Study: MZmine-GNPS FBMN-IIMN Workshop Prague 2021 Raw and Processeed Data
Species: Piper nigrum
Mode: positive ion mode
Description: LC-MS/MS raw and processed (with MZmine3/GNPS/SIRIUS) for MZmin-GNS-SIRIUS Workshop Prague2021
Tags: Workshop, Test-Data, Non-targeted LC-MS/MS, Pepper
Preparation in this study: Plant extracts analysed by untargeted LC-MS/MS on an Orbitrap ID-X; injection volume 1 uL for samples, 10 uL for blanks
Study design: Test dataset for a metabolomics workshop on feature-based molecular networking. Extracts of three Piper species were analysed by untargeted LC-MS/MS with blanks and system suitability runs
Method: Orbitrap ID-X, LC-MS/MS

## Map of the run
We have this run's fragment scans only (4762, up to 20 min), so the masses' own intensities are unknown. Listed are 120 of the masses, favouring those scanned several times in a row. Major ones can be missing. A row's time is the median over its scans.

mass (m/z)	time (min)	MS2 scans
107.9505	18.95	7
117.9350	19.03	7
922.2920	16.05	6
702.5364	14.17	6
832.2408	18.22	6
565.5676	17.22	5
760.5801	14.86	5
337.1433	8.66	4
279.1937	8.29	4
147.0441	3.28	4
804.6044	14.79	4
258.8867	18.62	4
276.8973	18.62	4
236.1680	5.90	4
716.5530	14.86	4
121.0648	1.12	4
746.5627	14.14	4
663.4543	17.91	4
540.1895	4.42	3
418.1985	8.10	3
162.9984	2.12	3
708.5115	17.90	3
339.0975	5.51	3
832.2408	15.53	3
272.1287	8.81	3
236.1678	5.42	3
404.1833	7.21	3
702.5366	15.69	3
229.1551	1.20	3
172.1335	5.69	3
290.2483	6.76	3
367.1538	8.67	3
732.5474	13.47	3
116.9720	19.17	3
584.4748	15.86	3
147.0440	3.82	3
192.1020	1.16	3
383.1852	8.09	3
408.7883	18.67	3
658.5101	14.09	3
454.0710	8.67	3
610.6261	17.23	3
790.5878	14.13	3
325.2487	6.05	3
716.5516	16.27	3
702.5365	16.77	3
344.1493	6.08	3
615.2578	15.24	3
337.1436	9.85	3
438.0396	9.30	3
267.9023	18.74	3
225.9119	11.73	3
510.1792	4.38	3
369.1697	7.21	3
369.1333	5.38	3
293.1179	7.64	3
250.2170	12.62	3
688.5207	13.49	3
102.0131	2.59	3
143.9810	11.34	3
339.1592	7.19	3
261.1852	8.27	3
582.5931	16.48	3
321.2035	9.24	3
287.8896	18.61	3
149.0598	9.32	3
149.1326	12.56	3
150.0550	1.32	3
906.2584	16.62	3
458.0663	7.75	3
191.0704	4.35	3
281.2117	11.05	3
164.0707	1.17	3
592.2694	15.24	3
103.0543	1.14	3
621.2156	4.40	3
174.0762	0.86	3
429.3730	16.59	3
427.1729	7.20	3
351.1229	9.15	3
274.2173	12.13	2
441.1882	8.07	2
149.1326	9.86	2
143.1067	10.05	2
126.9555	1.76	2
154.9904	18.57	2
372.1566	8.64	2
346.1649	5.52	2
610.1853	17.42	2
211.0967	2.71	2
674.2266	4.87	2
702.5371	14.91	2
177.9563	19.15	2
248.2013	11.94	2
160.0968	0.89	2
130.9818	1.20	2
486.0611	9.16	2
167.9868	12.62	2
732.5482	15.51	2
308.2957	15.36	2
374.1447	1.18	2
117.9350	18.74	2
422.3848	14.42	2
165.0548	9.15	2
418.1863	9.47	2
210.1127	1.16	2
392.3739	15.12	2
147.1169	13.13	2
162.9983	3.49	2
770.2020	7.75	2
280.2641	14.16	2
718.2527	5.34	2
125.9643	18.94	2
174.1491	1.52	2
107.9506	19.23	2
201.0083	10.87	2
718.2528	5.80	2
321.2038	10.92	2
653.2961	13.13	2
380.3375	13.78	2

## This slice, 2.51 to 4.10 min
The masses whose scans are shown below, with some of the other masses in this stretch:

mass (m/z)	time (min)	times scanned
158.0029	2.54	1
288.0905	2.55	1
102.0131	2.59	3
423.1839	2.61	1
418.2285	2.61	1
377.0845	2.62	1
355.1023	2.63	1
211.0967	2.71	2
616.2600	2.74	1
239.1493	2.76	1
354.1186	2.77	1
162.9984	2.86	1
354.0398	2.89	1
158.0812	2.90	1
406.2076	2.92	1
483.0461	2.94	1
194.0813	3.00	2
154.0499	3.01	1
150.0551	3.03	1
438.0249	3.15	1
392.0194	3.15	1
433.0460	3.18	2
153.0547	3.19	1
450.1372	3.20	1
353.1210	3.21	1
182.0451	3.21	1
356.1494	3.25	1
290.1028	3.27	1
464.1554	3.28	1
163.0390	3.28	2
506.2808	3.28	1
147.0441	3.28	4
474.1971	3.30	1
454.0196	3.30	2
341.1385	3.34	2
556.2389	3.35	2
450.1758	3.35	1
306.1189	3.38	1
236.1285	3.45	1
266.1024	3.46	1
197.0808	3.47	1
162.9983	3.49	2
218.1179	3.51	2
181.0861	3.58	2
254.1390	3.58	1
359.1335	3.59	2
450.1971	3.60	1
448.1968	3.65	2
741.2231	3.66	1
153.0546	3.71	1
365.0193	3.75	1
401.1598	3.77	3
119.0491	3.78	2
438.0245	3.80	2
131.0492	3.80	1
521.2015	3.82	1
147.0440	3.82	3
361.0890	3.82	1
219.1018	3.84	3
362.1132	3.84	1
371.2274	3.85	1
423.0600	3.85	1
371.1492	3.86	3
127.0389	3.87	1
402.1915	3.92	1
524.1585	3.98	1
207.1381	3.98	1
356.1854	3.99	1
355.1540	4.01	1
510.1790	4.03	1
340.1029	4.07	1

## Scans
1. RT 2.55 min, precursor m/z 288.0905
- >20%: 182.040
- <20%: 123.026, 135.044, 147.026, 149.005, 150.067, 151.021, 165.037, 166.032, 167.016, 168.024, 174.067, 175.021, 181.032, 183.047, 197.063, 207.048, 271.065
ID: Assigned ions: 181.032 C9H9O2S+, 151.021 C8H7OS+, 123.026 C7H7S+. Ion formula C12H18NO5S+; adduct and structure open. Likely class: Phenols.

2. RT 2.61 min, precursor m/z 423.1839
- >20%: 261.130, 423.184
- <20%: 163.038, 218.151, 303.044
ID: Ion C16H32NaO11+, likely [M+Na]+ of C16H32O11; structure open. Another ion of the same compound would help confirm this.

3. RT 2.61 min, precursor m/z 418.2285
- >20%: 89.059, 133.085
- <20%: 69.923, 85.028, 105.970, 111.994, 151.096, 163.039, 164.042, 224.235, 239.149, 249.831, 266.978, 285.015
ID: Elutes with scan 2, and together they fit one molecule, C16H32O11, as [M+Na]+ there and [M+NH4]+ here. So this ion is probably C16H36NO11+.
Structure candidates for C16H32O11 [M+NH4]+, most likely first: 0.20 OCCOCCOCCOCCOCCOC1OC(CO)C(O)C(O)C1O (in silico) | 0.80 not listed

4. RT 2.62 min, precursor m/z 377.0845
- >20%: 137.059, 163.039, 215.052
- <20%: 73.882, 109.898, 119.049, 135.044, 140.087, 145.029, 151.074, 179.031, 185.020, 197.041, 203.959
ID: Neutral losses: C9H6O3 (a caffeoyl unit) to 215.052. Marker ions: 163.039 caffeoyl acylium. Formula C16H18O9, ion [M+Na]+. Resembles Chlorogenic Acid (O=C(C=Cc1ccc(O)c(O)c1)OC1CC(O)(C(=O)O)CC(O)C1O) but not peak for peak; possibly an isomer. Could also be Cryptochlorogenic acid (O=C(C=Cc1ccc(O)c(O)c1)OC1C(O)CC(O)(C(=O)O)CC1O).

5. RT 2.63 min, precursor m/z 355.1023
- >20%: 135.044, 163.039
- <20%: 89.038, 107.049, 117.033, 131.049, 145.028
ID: Appears at about the same time as scan 4, and the two masses fit one molecule, C16H18O9, as [M+Na]+ there and [M+H]+ here. C16H18O9, seen as [M+H]+. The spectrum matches Chlorogenic Acid, O=C(C=Cc1ccc(O)c(O)c1)OC1CC(O)(C(=O)O)CC(O)C1O (MSI level 2). The isomer Cryptochlorogenic acid (O=C(C=Cc1ccc(O)c(O)c1)OC1C(O)CC(O)(C(=O)O)CC1O) fits about as well.

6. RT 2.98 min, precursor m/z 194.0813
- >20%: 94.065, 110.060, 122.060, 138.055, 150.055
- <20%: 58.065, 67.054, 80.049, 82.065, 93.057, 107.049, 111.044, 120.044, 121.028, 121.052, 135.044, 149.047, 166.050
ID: Ion formula C10H12NO3+; adduct and structure open.

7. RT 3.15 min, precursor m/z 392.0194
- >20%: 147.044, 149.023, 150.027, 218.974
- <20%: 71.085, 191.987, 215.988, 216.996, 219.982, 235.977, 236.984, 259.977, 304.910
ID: Reads as inorganic or metal-containing ion.

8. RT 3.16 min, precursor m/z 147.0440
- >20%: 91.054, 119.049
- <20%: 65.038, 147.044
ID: Ion formula C9H7O2+; adduct and structure open. May be an in-source fragment.

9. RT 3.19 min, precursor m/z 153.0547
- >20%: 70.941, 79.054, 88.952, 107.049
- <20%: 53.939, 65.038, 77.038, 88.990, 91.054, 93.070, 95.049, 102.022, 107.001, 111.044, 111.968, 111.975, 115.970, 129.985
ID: Mass differences fit CH2O2 to 107.049, C2H2O3 to 79.054. Ion C8H9O3+, likely [M+H]+ of C8H8O3; structure open. Much of the strong signal is not assigned to this ion.

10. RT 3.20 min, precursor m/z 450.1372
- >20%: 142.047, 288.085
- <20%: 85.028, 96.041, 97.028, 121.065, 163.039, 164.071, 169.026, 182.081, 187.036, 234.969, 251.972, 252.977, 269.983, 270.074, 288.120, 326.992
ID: Mass differences fit C6H10O5 to 288.085. Candidate ion formulas, none certain: C19H25NNaO10+ 0.50. The first would be C19H25NO10 as [M+Na]+. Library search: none.

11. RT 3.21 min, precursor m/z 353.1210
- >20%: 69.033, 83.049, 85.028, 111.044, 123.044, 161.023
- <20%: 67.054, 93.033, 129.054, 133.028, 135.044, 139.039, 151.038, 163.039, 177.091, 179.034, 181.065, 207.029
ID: Fragments with one fitting formula: 123.044 C7H7O2+, 111.044 C6H7O2+, 85.028 C4H5O2+, 83.049 C5H7O+, 69.033 C4H5O+. Candidate ion formulas, none certain: C15H22NaO8+ 0.42. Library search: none.

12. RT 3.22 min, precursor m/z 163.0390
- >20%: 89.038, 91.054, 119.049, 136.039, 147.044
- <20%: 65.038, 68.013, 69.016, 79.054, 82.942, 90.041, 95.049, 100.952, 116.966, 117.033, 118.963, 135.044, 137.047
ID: Ion formula C9H7O3+; adduct and structure open. May be an in-source fragment.

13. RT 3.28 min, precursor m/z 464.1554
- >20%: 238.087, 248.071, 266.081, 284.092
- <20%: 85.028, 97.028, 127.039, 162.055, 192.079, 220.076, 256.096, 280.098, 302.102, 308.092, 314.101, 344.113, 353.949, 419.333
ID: Ion C22H26NO10+, likely [M+H]+ of C22H25NO10; structure open.

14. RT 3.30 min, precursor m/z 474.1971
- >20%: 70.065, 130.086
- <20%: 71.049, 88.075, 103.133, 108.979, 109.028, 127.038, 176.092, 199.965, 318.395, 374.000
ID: Ion C21H32NO11+, likely [M+H]+ of C21H31NO11; structure open.

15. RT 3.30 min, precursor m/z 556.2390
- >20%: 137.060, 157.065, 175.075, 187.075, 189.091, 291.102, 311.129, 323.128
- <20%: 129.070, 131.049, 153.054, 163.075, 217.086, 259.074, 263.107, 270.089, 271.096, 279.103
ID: Ion formula C26H38NO12+; adduct and structure open. Likely class: Lignan glycosides.

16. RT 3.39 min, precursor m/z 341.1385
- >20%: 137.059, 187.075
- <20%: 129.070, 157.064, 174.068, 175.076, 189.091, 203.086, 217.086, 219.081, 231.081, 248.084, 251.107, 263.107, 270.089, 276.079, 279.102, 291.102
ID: Ion formula C20H21O5+; adduct and structure open.

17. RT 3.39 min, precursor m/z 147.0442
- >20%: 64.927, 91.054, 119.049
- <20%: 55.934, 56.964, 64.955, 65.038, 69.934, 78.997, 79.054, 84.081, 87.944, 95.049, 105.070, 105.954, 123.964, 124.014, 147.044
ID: Ion formula C9H7O2+; adduct and structure open. May be an in-source fragment.

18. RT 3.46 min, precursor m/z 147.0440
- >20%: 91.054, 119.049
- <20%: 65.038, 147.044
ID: Ion formula C9H7O2+; adduct and structure open.

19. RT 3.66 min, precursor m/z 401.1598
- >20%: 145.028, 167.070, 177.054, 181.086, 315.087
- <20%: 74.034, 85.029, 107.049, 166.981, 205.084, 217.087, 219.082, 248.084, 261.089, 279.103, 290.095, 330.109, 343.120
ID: Fragments: 315.087 C17H15O6+, 177.054 C10H9O3+. Ion formula C22H25O7+; adduct and structure open.

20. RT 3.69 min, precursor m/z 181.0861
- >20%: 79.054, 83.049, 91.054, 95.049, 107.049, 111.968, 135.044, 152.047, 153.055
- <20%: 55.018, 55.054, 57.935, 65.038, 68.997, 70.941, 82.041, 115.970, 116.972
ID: Fragment formulas: 135.044 C8H7O2+, 107.049 C7H7O+, 91.054 C7H7+. Ion C10H13O3+, likely [M+H]+ of C10H12O3; structure open.

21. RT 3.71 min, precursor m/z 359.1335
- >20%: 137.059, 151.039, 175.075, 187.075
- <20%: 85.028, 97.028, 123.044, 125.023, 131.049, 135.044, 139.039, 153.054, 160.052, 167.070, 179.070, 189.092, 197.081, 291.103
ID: Best ion formula, uncertain: C16H23O9+.

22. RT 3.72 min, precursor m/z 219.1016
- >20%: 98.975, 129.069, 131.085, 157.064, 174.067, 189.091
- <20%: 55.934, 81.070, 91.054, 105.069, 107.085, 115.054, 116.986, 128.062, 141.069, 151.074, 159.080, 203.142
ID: Ion formula C13H15O3+; adduct and structure open.

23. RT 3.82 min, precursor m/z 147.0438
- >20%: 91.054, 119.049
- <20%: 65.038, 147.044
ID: Ion formula C9H7O2+; adduct and structure open.

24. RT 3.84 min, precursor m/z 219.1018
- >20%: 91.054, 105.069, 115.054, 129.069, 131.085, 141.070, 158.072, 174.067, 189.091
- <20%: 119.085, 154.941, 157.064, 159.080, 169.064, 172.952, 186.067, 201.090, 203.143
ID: Peaks explained: 141.070 C11H9+, 131.085 C10H11+. Ion formula C13H15O3+; adduct and structure open.

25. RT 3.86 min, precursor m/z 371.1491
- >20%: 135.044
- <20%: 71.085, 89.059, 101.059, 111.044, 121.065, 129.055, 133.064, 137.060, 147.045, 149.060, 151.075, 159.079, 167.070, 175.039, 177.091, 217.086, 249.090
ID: Ion formula C21H23O6+; adduct and structure open.

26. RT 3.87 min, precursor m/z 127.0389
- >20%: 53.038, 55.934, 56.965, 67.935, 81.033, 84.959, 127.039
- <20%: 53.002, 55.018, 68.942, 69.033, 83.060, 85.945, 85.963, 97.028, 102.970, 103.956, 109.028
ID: Mass differences fit H2O to 109.028, CH2O2 to 81.033, C2H2O3 to 53.038. Best ion formula, uncertain: C6H7O3+. May be an in-source fragment. Much of the strong signal is not assigned to this ion.

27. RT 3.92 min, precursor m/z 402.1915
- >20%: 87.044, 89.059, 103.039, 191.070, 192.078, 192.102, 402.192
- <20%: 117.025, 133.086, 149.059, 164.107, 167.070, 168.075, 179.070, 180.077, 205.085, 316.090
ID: Level 4: C22H28NO6+.

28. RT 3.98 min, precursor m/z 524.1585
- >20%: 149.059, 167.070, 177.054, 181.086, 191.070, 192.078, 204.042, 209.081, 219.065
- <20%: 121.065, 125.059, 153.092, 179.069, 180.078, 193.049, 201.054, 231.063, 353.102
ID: Best ion formula, uncertain: C24H30NO10S+.

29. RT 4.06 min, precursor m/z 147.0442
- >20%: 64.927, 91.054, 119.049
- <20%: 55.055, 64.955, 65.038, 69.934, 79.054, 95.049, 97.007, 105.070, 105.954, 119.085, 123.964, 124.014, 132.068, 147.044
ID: Ion formula C9H7O2+; adduct and structure open.

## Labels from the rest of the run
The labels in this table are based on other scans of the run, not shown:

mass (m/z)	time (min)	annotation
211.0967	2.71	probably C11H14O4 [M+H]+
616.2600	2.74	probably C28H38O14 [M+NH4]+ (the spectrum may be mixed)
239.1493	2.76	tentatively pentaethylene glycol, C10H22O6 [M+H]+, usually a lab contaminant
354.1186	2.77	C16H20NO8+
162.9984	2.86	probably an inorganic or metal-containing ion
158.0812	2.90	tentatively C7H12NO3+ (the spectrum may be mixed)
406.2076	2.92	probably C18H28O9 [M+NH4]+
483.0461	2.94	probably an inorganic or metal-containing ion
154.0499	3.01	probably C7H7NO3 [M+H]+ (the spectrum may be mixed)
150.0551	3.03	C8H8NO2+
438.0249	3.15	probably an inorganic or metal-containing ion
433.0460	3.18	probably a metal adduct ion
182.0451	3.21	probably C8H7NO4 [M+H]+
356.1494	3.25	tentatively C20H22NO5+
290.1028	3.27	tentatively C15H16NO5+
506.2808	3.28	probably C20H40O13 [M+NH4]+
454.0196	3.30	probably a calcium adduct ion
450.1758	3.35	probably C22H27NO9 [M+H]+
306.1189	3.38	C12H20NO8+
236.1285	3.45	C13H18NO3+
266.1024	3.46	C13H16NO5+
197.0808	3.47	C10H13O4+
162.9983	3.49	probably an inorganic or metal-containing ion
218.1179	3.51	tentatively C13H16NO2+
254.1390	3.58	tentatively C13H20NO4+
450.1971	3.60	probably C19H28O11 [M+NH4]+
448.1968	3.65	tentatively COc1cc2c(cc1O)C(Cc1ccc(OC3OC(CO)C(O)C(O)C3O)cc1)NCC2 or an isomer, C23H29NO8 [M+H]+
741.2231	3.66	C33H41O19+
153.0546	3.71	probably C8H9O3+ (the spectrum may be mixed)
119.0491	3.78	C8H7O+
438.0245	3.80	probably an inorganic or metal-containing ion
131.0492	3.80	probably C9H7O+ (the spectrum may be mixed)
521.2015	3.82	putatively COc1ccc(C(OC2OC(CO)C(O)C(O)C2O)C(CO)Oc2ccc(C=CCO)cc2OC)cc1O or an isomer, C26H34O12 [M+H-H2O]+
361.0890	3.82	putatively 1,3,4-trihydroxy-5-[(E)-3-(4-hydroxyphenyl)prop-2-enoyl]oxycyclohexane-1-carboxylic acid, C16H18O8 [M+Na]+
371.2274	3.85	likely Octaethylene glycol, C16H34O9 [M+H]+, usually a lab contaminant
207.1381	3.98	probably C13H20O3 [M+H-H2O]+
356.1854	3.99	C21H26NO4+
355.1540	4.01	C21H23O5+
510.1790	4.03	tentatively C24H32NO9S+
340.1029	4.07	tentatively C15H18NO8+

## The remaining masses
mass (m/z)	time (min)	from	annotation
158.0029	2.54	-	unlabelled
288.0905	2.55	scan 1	C12H18NO5S+
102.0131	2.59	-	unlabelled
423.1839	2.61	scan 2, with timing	probably [M+Na]+ of the molecule that gives 418.2285 (C16H32O11)
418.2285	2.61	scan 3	probably C16H32O11 [M+NH4]+
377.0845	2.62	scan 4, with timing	probably [M+Na]+ of the molecule that gives 355.1023 (putatively Chlorogenic Acid or an isomer)
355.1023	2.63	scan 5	putatively Chlorogenic Acid or an isomer, C16H18O9 [M+H]+
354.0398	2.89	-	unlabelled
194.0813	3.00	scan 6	C10H12NO3+
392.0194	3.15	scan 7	probably an inorganic or metal-containing ion
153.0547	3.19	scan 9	probably C8H8O3 [M+H]+ (the spectrum may be mixed)
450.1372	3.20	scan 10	unlabelled
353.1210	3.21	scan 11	unlabelled
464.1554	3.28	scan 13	probably C22H25NO10 [M+H]+
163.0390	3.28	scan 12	C9H7O3+
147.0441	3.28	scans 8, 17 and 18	C9H7O2+
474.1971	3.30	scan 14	probably C21H31NO11 [M+H]+
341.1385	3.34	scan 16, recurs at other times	C20H21O5+ (perhaps background, or a peak's tail)
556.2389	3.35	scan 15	C26H38NO12+
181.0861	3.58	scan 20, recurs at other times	probably C10H12O3 [M+H]+ (perhaps background, or a peak's tail)
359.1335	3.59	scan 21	tentatively C16H23O9+
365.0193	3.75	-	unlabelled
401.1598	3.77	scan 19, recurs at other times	C22H25O7+ (perhaps background, or a peak's tail)
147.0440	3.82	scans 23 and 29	C9H7O2+
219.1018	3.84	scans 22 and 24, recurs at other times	C13H15O3+ (perhaps background, or a peak's tail)
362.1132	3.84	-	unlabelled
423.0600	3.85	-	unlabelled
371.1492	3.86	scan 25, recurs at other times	C21H23O6+ (perhaps background, or a peak's tail)
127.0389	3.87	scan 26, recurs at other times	tentatively C6H7O3+ (the spectrum may be mixed) (perhaps background, or a peak's tail)
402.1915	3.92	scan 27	C22H28NO6+
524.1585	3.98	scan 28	tentatively C24H30NO10S+

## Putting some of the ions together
- At 2.61 min, 2 masses probably come from one molecule, C16H32O11: 418.2285 [M+NH4]+ and 423.1839 [M+Na]+.
- At 2.63 min, 2 masses probably come from one molecule, putatively Chlorogenic Acid or an isomer (C16H18O9): 355.1023 [M+H]+ and 377.0845 [M+Na]+.